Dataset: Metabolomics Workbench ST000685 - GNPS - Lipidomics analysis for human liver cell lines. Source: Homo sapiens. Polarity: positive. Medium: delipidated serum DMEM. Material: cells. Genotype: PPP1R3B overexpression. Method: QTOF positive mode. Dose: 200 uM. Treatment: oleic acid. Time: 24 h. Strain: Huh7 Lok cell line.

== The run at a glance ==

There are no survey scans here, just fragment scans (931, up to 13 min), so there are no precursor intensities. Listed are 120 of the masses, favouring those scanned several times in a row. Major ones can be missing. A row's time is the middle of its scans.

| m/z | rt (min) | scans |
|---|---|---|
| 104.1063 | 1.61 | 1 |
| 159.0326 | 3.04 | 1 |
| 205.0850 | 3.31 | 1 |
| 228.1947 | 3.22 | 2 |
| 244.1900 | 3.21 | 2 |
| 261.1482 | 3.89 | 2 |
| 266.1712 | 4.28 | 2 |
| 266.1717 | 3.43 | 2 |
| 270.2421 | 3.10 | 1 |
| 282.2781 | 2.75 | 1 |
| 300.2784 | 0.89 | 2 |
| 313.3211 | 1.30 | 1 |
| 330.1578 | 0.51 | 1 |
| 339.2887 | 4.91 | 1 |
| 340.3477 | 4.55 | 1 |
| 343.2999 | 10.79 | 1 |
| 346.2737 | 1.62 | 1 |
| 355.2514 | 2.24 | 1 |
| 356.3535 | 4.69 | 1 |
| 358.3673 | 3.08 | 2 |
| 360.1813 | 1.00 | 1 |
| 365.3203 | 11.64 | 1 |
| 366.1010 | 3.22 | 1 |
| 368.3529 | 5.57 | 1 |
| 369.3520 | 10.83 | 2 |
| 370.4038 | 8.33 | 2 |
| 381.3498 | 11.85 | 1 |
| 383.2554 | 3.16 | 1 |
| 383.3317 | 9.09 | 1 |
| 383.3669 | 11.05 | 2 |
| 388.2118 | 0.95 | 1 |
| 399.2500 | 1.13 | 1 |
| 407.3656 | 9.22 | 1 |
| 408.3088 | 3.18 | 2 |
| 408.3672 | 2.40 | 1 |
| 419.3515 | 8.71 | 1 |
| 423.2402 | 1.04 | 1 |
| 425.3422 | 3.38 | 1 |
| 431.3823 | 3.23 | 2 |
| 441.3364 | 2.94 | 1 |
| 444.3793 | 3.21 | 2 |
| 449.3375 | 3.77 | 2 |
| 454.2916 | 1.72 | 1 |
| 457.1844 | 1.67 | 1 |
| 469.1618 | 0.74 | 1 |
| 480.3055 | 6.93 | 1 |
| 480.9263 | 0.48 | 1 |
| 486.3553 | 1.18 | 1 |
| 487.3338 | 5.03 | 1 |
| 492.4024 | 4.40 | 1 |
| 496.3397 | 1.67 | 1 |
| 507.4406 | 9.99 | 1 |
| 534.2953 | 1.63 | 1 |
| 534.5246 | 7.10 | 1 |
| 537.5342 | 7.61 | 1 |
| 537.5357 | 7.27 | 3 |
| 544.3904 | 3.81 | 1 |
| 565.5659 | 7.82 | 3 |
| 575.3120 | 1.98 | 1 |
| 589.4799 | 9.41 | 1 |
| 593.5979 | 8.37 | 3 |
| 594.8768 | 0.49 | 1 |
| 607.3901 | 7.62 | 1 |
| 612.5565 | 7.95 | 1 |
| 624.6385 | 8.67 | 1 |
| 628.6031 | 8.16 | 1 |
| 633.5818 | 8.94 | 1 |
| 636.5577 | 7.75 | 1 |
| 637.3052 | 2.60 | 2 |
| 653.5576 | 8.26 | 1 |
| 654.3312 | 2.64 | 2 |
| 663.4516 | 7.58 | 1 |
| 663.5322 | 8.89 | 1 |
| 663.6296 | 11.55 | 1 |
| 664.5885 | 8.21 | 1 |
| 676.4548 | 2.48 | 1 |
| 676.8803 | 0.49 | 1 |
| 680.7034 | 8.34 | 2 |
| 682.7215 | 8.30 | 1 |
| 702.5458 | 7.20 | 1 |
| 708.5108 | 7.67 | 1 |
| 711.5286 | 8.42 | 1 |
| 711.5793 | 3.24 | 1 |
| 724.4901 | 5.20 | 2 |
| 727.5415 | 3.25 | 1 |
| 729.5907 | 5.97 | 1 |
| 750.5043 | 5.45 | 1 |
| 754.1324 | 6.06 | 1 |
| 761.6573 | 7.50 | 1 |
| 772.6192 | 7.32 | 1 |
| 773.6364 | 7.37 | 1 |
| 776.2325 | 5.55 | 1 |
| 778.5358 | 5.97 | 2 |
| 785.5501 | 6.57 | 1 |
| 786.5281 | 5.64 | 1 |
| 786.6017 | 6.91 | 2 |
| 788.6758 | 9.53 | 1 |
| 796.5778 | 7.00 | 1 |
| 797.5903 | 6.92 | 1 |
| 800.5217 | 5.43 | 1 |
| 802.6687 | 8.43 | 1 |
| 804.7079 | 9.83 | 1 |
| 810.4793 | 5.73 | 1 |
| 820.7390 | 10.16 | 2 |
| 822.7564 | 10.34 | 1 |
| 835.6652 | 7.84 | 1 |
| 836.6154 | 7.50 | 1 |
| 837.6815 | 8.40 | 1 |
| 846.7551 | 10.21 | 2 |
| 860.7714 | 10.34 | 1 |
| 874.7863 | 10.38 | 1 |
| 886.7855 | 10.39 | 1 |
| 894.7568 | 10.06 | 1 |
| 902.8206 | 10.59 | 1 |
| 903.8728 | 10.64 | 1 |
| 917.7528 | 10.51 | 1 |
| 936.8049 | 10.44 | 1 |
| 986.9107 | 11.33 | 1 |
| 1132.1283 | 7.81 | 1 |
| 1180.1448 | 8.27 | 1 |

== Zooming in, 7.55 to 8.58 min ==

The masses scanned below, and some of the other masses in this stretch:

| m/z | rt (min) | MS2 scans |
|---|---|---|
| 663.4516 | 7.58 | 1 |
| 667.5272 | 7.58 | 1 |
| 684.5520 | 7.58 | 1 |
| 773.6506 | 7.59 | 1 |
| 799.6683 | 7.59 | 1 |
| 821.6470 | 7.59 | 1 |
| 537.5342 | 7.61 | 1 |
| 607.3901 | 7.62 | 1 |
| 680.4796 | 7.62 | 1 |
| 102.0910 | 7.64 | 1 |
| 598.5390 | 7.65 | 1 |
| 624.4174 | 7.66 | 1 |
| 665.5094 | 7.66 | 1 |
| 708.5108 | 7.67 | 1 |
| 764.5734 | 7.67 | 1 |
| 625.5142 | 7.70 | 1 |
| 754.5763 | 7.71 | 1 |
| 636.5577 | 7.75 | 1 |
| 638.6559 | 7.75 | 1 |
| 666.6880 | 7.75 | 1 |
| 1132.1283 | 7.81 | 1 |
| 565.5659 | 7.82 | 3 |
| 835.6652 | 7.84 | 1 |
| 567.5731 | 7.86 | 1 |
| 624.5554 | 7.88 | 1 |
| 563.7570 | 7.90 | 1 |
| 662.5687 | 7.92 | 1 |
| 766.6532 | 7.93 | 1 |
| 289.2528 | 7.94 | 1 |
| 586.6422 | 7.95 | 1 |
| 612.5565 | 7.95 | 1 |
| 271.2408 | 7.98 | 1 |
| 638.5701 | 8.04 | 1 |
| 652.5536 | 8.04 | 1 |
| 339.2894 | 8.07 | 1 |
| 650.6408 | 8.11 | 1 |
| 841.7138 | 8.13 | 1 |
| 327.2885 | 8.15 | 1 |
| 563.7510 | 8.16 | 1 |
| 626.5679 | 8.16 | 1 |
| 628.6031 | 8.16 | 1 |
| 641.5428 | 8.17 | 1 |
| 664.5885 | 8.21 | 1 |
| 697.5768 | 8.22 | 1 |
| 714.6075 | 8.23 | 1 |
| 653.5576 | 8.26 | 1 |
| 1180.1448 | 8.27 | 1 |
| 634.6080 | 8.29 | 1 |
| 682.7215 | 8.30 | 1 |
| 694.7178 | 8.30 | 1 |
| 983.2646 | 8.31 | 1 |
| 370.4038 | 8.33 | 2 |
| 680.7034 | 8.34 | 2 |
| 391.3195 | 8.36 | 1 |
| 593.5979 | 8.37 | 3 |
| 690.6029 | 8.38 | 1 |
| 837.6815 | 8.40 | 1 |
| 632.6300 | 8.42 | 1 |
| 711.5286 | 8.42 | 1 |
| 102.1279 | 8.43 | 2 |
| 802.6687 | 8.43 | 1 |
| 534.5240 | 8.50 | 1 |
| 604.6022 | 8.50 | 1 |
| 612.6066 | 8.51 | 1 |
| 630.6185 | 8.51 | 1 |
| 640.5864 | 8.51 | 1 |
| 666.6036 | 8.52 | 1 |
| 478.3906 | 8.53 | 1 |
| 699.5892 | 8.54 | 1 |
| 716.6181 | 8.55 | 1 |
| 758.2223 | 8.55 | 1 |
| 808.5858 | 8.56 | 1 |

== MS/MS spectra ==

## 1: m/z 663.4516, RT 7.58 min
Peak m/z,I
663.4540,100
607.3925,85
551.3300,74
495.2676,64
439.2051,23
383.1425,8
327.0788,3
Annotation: Level 2: Tris(2,4-di-tert-butylphenyl)phosphate | C42H63O4P | [M+H]+ | CC(C)(C)c1ccc(OP(=O)(Oc2ccc(C(C)(C)C)cc2C(C)(C)C)Oc2ccc(C(C)(C)C)cc2C(C)(C)C)c(C(C)(C)C)c1. (Organic phosphoric acids and derivatives).
Annotated peaks:
383.1425 C22H24O4P+
439.2051 C26H32O4P+
495.2676 C30H40O4P+
551.3300 C34H48O4P+
607.3925 C38H56O4P+ loss of C4H8
663.4540 C42H64O4P+ precursor

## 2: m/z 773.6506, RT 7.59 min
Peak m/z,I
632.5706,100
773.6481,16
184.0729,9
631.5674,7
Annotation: Lipid SM 39:1;O2 (C44H89N2O6P, [M+H]+); chains and positions are not fixed. (p = 0.94).
Annotated peaks:
184.0729 C5H15NO4P+
632.5706 C37H79NO4P+
773.6481 C44H90N2O6P+ precursor

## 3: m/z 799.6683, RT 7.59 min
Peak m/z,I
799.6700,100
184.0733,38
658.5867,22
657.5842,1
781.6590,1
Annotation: Lipid: SM 41:2;O2 (C46H91N2O6P, [M+H]+).
Annotated peaks:
184.0733 C5H15NO4P+
658.5867 C39H81NO4P+
799.6700 C46H92N2O6P+ precursor

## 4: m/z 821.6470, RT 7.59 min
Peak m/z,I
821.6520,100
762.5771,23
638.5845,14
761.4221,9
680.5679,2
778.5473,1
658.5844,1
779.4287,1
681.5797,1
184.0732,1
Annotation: Comes out with scan 3, and the two masses fit one molecule, C46H91N2O6P, as [M+H]+ there and [M+Na]+ here. So this ion is probably C46H91N2NaO6P+.
Annotated peaks:
680.5679 C39H80NNaO4P+
762.5771 C43H82NNaO6P+ loss of C3H9N
821.6520 C46H91N2NaO6P+ precursor

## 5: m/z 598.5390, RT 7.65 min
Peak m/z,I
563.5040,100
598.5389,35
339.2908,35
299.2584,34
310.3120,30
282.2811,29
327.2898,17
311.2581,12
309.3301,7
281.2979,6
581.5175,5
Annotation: Lipid: DG 33:1 (C36H68O5, [M+NH4]+).
Annotated peaks:
299.2584 C18H35O3+
311.2581 C19H35O3+
327.2898 C20H39O3+
339.2908 C21H39O3+
563.5040 C36H67O4+ loss of H2O + NH3
598.5389 C36H72NO5+ precursor

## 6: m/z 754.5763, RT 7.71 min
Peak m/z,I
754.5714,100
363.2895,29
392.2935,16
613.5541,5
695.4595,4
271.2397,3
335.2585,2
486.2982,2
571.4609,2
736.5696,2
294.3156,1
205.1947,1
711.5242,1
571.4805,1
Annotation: C43H81NO7P+; most likely C43H80NO7P as [M+H]+. No structure assigned. (p = 0.96). Likely class: Glycerophospholipids.
Annotated peaks:
205.1947 C15H25+
294.3156 C20H40N+
335.2585 C21H35O3+
363.2895 C23H39O3+
486.2982 C25H45NO6P+
613.5541 C41H73O3+
754.5714 C43H81NO7P+ precursor

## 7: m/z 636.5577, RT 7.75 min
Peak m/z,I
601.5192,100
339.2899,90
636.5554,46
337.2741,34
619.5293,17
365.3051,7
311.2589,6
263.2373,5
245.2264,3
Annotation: [M+NH4]+ of DG 18:1_18:2, C39H70O5 (rule-based lipid annotation).
Annotated peaks:
263.2373 C18H31O+
311.2589 C19H35O3+
337.2741 C21H37O3+
339.2899 C21H39O3+
365.3051 C23H41O3+
601.5192 C39H69O4+ loss of H2O + NH3
619.5293 C39H71O5+ loss of NH3
636.5554 C39H74NO5+ precursor

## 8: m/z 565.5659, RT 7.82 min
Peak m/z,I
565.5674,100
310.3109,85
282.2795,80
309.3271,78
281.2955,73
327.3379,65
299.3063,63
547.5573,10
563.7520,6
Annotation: [M+H]+ of C36H72N2O2; probably N-[2-(hexadecanoylamino)ethyl]octadecanamide, CCCCCCCCCCCCCCCCCC(=O)NCCNC(=O)CCCCCCCCCCCCCCC or a near isomer. (p = 0.73). Likely class: Fatty Acyls.
Annotated peaks:
281.2955 C18H37N2+
282.2795 C18H36NO+
299.3063 C18H39N2O+
309.3271 C20H41N2+
310.3109 C20H40NO+
327.3379 C20H43N2O+
547.5573 C36H71N2O+ loss of H2O
565.5674 C36H73N2O2+ precursor

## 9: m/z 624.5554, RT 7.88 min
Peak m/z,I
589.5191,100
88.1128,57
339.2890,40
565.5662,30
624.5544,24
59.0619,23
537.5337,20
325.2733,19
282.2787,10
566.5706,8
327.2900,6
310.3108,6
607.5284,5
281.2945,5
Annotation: The ion is C38H74NO5+. (p = 0.99). Likely class: Glycerolipids.
Annotated peaks:
282.2787 C18H36NO+
310.3108 C20H40NO+
325.2733 C20H37O3+
327.2900 C20H39O3+
339.2890 C21H39O3+
589.5191 C38H69O4+ loss of H2O + NH3
607.5284 C38H71O5+ loss of NH3
624.5544 C38H74NO5+ precursor

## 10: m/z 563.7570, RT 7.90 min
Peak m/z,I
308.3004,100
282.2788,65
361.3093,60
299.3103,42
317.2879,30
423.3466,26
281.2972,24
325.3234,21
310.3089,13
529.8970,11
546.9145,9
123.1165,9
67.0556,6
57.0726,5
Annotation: Small ions: 123.1165 C9H15+.

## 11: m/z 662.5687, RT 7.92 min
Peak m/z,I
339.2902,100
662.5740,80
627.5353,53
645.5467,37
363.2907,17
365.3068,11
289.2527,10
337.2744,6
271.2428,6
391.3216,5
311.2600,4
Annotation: diacylglycerol; DG 38:4; C41H72O5; [M+NH4]+.
Annotated peaks:
271.2428 C20H31+
289.2527 C20H33O+
337.2744 C21H37O3+
339.2902 C21H39O3+
391.3216 C25H43O3+
627.5353 C41H71O4+ loss of H2O + NH3
645.5467 C41H73O5+ loss of NH3
662.5740 C41H76NO5+ precursor

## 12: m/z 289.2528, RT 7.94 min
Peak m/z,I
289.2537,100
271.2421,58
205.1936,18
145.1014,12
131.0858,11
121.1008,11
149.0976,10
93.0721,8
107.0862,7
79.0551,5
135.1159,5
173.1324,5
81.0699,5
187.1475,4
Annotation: The ion is C20H33O+. (p = 1.00). Likely class: Fatty Acyls.
Annotated peaks:
79.0551 C6H7+
81.0699 C6H9+
107.0862 C8H11+
121.1008 C9H13+
131.0858 C10H11+
135.1159 C10H15+
145.1014 C11H13+
173.1324 C13H17+
187.1475 C14H19+
205.1936 C15H25+ loss of C5H8O
271.2421 C20H31+ loss of H2O
289.2537 C20H33O+ precursor

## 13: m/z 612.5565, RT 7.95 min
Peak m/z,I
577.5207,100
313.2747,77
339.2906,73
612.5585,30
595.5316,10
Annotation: [M+NH4]+ of DG 16:0_18:1, C37H70O5 (rule-based lipid annotation). Double-bond positions are not determined.
Annotated peaks:
313.2747 C19H37O3+
339.2906 C21H39O3+
577.5207 C37H69O4+ loss of H2O + NH3
595.5316 C37H71O5+ loss of NH3
612.5585 C37H74NO5+ precursor

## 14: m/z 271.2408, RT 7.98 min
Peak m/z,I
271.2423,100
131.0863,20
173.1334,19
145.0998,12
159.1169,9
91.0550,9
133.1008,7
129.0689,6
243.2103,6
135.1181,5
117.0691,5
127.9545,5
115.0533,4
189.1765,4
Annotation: The ion is C20H31+. (p = 1.00).
Annotated peaks:
91.0550 C7H7+
115.0533 C9H7+
117.0691 C9H9+
129.0689 C10H9+
131.0863 C10H11+
133.1008 C10H13+
159.1169 C12H15+
243.2103 C18H27+ loss of C2H4
271.2423 C20H31+ precursor

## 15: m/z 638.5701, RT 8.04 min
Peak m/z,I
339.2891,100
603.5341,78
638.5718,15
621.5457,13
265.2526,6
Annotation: Lipid: DG 18:1_18:1 (C39H72O5, [M+NH4]+).
Annotated peaks:
265.2526 C18H33O+
339.2891 C21H39O3+
603.5341 C39H71O4+ loss of H2O + NH3
621.5457 C39H73O5+ loss of NH3
638.5718 C39H76NO5+ precursor

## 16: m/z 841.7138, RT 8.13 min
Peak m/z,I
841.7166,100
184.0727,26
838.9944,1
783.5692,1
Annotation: Fragments are those of a sphingomyelin. Mass fits SM 44:2;O2, C49H97N2O6P, as [M+H]+.
Annotated peaks:
184.0727 C5H15NO4P+
841.7166 C49H98N2O6P+ precursor

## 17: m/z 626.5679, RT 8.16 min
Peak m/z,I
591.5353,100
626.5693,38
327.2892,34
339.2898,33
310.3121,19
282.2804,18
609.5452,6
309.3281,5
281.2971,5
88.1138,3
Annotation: C38H76NO5+; most likely C38H72O5 as [M+NH4]+. No structure assigned. (p = 0.97). Likely class: Glycerolipids.
Annotated peaks:
282.2804 C18H36NO+
327.2892 C20H39O3+
339.2898 C21H39O3+
591.5353 C38H71O4+ loss of H2O + NH3
609.5452 C38H73O5+ loss of NH3
626.5693 C38H76NO5+ precursor

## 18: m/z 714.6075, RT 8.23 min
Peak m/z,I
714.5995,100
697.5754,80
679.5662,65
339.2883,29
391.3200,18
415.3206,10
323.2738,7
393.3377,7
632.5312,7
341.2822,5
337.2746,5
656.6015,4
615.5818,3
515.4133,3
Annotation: DG 42:6, C45H76O5, [M+NH4]+; diacylglycerol by its class-specific fragments.
Annotated peaks:
323.2738 C24H35+
337.2746 C21H37O3+
339.2883 C21H39O3+
341.2822 C24H37O+
391.3200 C25H43O3+
415.3206 C27H43O3+
679.5662 C45H75O4+ loss of H2O + NH3
697.5754 C45H77O5+ loss of NH3
714.5995 C45H80NO5+ precursor

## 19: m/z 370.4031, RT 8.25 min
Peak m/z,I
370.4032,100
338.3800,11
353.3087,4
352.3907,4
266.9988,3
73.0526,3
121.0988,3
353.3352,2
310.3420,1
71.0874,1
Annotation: Ion formula probably C24H52NO+. A better scan would help confirm this.

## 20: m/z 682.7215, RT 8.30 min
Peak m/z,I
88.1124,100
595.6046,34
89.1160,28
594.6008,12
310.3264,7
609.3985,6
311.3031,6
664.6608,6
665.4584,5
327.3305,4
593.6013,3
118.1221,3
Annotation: Small ions: 88.1124 C5H14N+. Tentative formulas, best first: C48H92N+, score 0.20.

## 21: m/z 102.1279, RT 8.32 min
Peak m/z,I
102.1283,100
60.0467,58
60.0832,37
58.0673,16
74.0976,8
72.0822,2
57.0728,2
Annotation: Ion formula probably C6H16N+.

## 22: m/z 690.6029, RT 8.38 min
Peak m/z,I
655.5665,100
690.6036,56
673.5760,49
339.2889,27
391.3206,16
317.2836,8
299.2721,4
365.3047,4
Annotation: The fragments point to diacylglycerol: DG 18:1_22:3, C43H76O5, [M+NH4]+. Double-bond positions are not determined.
Annotated peaks:
299.2721 C22H35+
317.2836 C22H37O+
339.2889 C21H39O3+
391.3206 C25H43O3+
655.5665 C43H75O4+ loss of H2O + NH3
673.5760 C43H77O5+ loss of NH3
690.6036 C43H80NO5+ precursor

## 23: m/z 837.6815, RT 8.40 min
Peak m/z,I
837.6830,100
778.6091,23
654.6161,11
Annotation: Lipid SM 42:1;O2 (C47H95N2O6P, [M+Na]+); chains and positions are not fixed. (p = 0.94).
Annotated peaks:
778.6091 C44H86NNaO6P+ loss of C3H9N
837.6830 C47H95N2NaO6P+ precursor

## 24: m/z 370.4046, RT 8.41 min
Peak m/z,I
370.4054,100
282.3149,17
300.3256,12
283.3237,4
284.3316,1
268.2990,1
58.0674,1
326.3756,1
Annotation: The ion is C24H52NO+. (p = 0.99). Likely class: Organonitrogen compounds.
Annotated peaks:
268.2990 C18H38N+
282.3149 C19H40N+ loss of C5H12O
284.3316 C19H42N+ loss of C5H10O
300.3256 C19H42NO+ loss of C5H10
370.4054 C24H52NO+ precursor

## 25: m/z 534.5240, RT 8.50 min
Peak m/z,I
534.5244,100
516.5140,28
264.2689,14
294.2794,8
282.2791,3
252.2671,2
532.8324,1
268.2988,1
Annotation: ceramide; Cer 18:1;O2/17:0; C35H69NO3; [M+H-H2O]+.
Annotated peaks:
252.2671 C17H34N+
264.2689 C18H34N+
282.2791 C18H36NO+
294.2794 C19H36NO+
516.5140 C35H66NO+ loss of H2O
534.5244 C35H68NO2+ precursor

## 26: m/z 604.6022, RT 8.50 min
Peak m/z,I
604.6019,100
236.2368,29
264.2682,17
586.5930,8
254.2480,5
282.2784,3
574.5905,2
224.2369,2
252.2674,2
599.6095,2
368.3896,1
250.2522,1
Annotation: Level 3: Cer 40:1;O2 | C40H79NO3 | [M+H-H2O]+.
Annotated peaks:
224.2369 C15H30N+
236.2368 C16H30N+
252.2674 C17H34N+
254.2480 C16H32NO+
264.2682 C18H34N+
282.2784 C18H36NO+
574.5905 C39H76NO+ loss of CH2O
586.5930 C40H76NO+ loss of H2O
604.6019 C40H78NO2+ precursor

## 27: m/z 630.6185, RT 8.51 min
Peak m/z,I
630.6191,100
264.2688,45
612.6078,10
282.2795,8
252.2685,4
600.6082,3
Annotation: Lipid: Cer 18:1;O2/24:1 (C42H81NO3, [M+H-H2O]+).
Annotated peaks:
252.2685 C17H34N+
264.2688 C18H34N+
282.2795 C18H36NO+
600.6082 C41H78NO+ loss of CH2O
612.6078 C42H78NO+ loss of H2O
630.6191 C42H80NO2+ precursor

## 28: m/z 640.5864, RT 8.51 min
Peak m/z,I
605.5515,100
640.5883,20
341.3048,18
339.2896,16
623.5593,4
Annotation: C39H78NO5+; most likely C39H74O5 as [M+NH4]+. No structure assigned. (p = 1.00). Likely class: Glycerolipids.
Annotated peaks:
339.2896 C21H39O3+
341.3048 C21H41O3+
605.5515 C39H73O4+ loss of H2O + NH3
640.5883 C39H78NO5+ precursor

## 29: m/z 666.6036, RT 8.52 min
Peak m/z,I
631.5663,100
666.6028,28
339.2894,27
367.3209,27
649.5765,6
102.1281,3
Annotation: Fragments are those of a diacylglycerol. Mass fits DG 18:1_20:1, C41H76O5, as [M+NH4]+.
Annotated peaks:
339.2894 C21H39O3+
367.3209 C23H43O3+
631.5663 C41H75O4+ loss of H2O + NH3
649.5765 C41H77O5+ loss of NH3
666.6028 C41H80NO5+ precursor

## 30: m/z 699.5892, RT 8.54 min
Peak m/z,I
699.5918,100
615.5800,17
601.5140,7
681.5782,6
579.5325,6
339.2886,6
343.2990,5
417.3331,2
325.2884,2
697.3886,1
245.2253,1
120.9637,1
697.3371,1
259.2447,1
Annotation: Losses from the precursor: H2O to 681.5782. Tentative formulas, best first: C40H79N2O7+, score 0.74. The first would be C40H78N2O7 as [M+H]+. If C40H79N2O7+: fragments: 681.5782 C40H77N2O6+, 579.5325 C37H71O4+, 417.3331 C22H45N2O5+, 343.2990 C24H39O+, 339.2886 C21H39O3+, 325.2884 C24H37+, 245.2253 C18H29+.

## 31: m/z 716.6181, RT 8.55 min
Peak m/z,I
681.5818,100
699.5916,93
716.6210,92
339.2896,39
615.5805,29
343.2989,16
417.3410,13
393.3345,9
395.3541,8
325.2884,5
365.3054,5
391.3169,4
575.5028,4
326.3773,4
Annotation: The ion is C45H82NO5+. (p = 0.99). Likely class: Glycerolipids.
Annotated peaks:
325.2884 C24H37+
339.2896 C21H39O3+
343.2989 C24H39O+
365.3054 C23H41O3+
393.3345 C25H45O3+
575.5028 C37H67O4+
681.5818 C45H77O4+ loss of H2O + NH3
699.5916 C45H79O5+ loss of NH3
716.6210 C45H82NO5+ precursor

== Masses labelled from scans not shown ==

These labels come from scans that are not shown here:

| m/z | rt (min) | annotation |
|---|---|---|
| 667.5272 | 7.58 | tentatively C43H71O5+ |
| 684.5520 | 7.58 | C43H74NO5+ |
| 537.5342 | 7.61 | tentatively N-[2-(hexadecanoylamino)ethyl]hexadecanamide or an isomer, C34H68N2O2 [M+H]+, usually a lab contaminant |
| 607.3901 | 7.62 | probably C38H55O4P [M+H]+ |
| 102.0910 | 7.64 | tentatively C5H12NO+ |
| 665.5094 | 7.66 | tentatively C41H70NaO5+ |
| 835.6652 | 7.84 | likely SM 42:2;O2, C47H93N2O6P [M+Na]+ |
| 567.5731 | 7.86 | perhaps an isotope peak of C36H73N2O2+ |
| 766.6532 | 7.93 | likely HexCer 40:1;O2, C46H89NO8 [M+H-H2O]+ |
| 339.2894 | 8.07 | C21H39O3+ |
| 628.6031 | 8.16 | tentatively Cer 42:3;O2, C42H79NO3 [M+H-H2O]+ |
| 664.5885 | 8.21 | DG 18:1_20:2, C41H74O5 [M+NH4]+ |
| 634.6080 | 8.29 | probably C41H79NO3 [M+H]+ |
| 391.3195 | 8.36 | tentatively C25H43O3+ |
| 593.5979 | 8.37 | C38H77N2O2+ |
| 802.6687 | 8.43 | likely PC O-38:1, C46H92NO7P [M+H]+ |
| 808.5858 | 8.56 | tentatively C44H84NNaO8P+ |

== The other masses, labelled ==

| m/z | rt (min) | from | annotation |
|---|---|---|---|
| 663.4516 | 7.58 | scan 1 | putatively Tris(2,4-di-tert-butylphenyl)phosphate, C42H63O4P [M+H]+, usually a lab contaminant |
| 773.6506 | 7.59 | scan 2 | SM 39:1;O2, C44H89N2O6P [M+H]+ |
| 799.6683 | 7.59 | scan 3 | SM 41:2;O2, C46H91N2O6P [M+H]+ |
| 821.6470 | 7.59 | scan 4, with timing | probably [M+Na]+ of the molecule that gives 799.6683 (SM 41:2;O2) |
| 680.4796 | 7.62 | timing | probably [M+NH4]+ of the molecule that gives 663.4516 (putatively Tris(2,4-di-tert-butylphenyl)phosphate), usually a lab contaminant |
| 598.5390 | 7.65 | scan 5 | DG 33:1, C36H68O5 [M+NH4]+ |
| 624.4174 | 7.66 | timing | probably [M+NH4]+ of the molecule that gives 607.3901 (C38H55O4P) |
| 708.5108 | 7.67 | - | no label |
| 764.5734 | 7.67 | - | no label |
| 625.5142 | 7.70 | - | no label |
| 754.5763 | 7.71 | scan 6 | probably C43H80NO7P [M+H]+ |
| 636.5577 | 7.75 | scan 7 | DG 18:1_18:2, C39H70O5 [M+NH4]+ |
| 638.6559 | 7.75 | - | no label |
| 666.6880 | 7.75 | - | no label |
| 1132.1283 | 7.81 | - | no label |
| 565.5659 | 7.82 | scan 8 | likely N-[2-(hexadecanoylamino)ethyl]octadecanamide or an isomer, C36H72N2O2 [M+H]+, usually a lab contaminant |
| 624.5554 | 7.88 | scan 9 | C38H74NO5+ |
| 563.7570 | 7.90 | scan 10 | no label |
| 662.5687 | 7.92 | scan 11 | DG 38:4, C41H72O5 [M+NH4]+ |
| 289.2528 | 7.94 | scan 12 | C20H33O+ |
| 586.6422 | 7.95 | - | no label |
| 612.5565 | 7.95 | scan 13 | DG 16:0_18:1, C37H70O5 [M+NH4]+ |
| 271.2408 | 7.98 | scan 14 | C20H31+ |
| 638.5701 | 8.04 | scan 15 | DG 18:1_18:1, C39H72O5 [M+NH4]+ |
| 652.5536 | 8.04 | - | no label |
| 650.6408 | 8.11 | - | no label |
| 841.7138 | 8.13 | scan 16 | SM 44:2;O2, C49H97N2O6P [M+H]+ |
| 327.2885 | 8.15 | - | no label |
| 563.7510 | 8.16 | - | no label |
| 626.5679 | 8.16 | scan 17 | probably C38H72O5 [M+NH4]+ |
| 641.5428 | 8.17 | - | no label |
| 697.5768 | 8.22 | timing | probably [M+H]+ of the molecule that gives 714.6075 (DG 42:6) |
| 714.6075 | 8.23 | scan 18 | DG 42:6, C45H76O5 [M+NH4]+ |
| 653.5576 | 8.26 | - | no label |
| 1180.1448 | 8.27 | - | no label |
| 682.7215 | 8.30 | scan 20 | no label |
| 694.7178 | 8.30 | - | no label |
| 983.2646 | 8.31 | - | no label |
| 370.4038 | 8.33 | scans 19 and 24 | tentatively C24H52NO+ |
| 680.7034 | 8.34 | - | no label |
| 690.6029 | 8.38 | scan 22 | DG 18:1_22:3, C43H76O5 [M+NH4]+ |
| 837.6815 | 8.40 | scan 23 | SM 42:1;O2, C47H95N2O6P [M+Na]+ |
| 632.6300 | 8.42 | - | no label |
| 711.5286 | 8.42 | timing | probably [M+K]+ of the molecule that gives 690.6029 (DG 18:1_22:3) |
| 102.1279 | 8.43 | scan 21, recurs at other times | tentatively C6H16N+ (perhaps background, or a peak's tail) |
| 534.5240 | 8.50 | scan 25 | Cer 18:1;O2/17:0, C35H69NO3 [M+H-H2O]+ |
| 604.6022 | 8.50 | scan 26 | Cer 40:1;O2, C40H79NO3 [M+H-H2O]+ |
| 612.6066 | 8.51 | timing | probably [M+H-2H2O]+ of the molecule that gives 630.6185 (Cer 18:1;O2/24:1) |
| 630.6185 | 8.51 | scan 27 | Cer 18:1;O2/24:1, C42H81NO3 [M+H-H2O]+ |
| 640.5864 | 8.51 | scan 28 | probably C39H74O5 [M+NH4]+ |
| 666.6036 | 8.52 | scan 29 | DG 18:1_20:1, C41H76O5 [M+NH4]+ |
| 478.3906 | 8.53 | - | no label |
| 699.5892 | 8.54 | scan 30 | no label |
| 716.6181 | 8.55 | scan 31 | C45H82NO5+ |
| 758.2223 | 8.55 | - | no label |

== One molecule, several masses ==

- At 7.58 min, 2 masses probably come from one molecule, putatively Tris(2,4-di-tert-butylphenyl)phosphate (C42H63O4P), usually a lab contaminant: 663.4516 [M+H]+ and 680.4796 [M+NH4]+.
- At 7.59 min, 2 masses probably come from one molecule, SM 41:2;O2 (C46H91N2O6P): 799.6683 [M+H]+ and 821.6470 [M+Na]+.
- At 7.62 min, 2 masses probably come from one molecule, C38H55O4P: 607.3901 [M+H]+ and 624.4174 [M+NH4]+.
- At 8.23 min, 2 masses probably come from one molecule, DG 42:6 (C45H76O5): 714.6075 [M+NH4]+ and 697.5768 [M+H]+.
- At 8.38 min, 2 masses probably come from one molecule, DG 18:1_22:3 (C43H76O5): 690.6029 [M+NH4]+ and 711.5286 [M+K]+.
- At 8.51 min, 2 masses probably come from one molecule, Cer 18:1;O2/24:1 (C42H81NO3): 630.6185 [M+H-H2O]+ and 612.6066 [M+H-2H2O]+.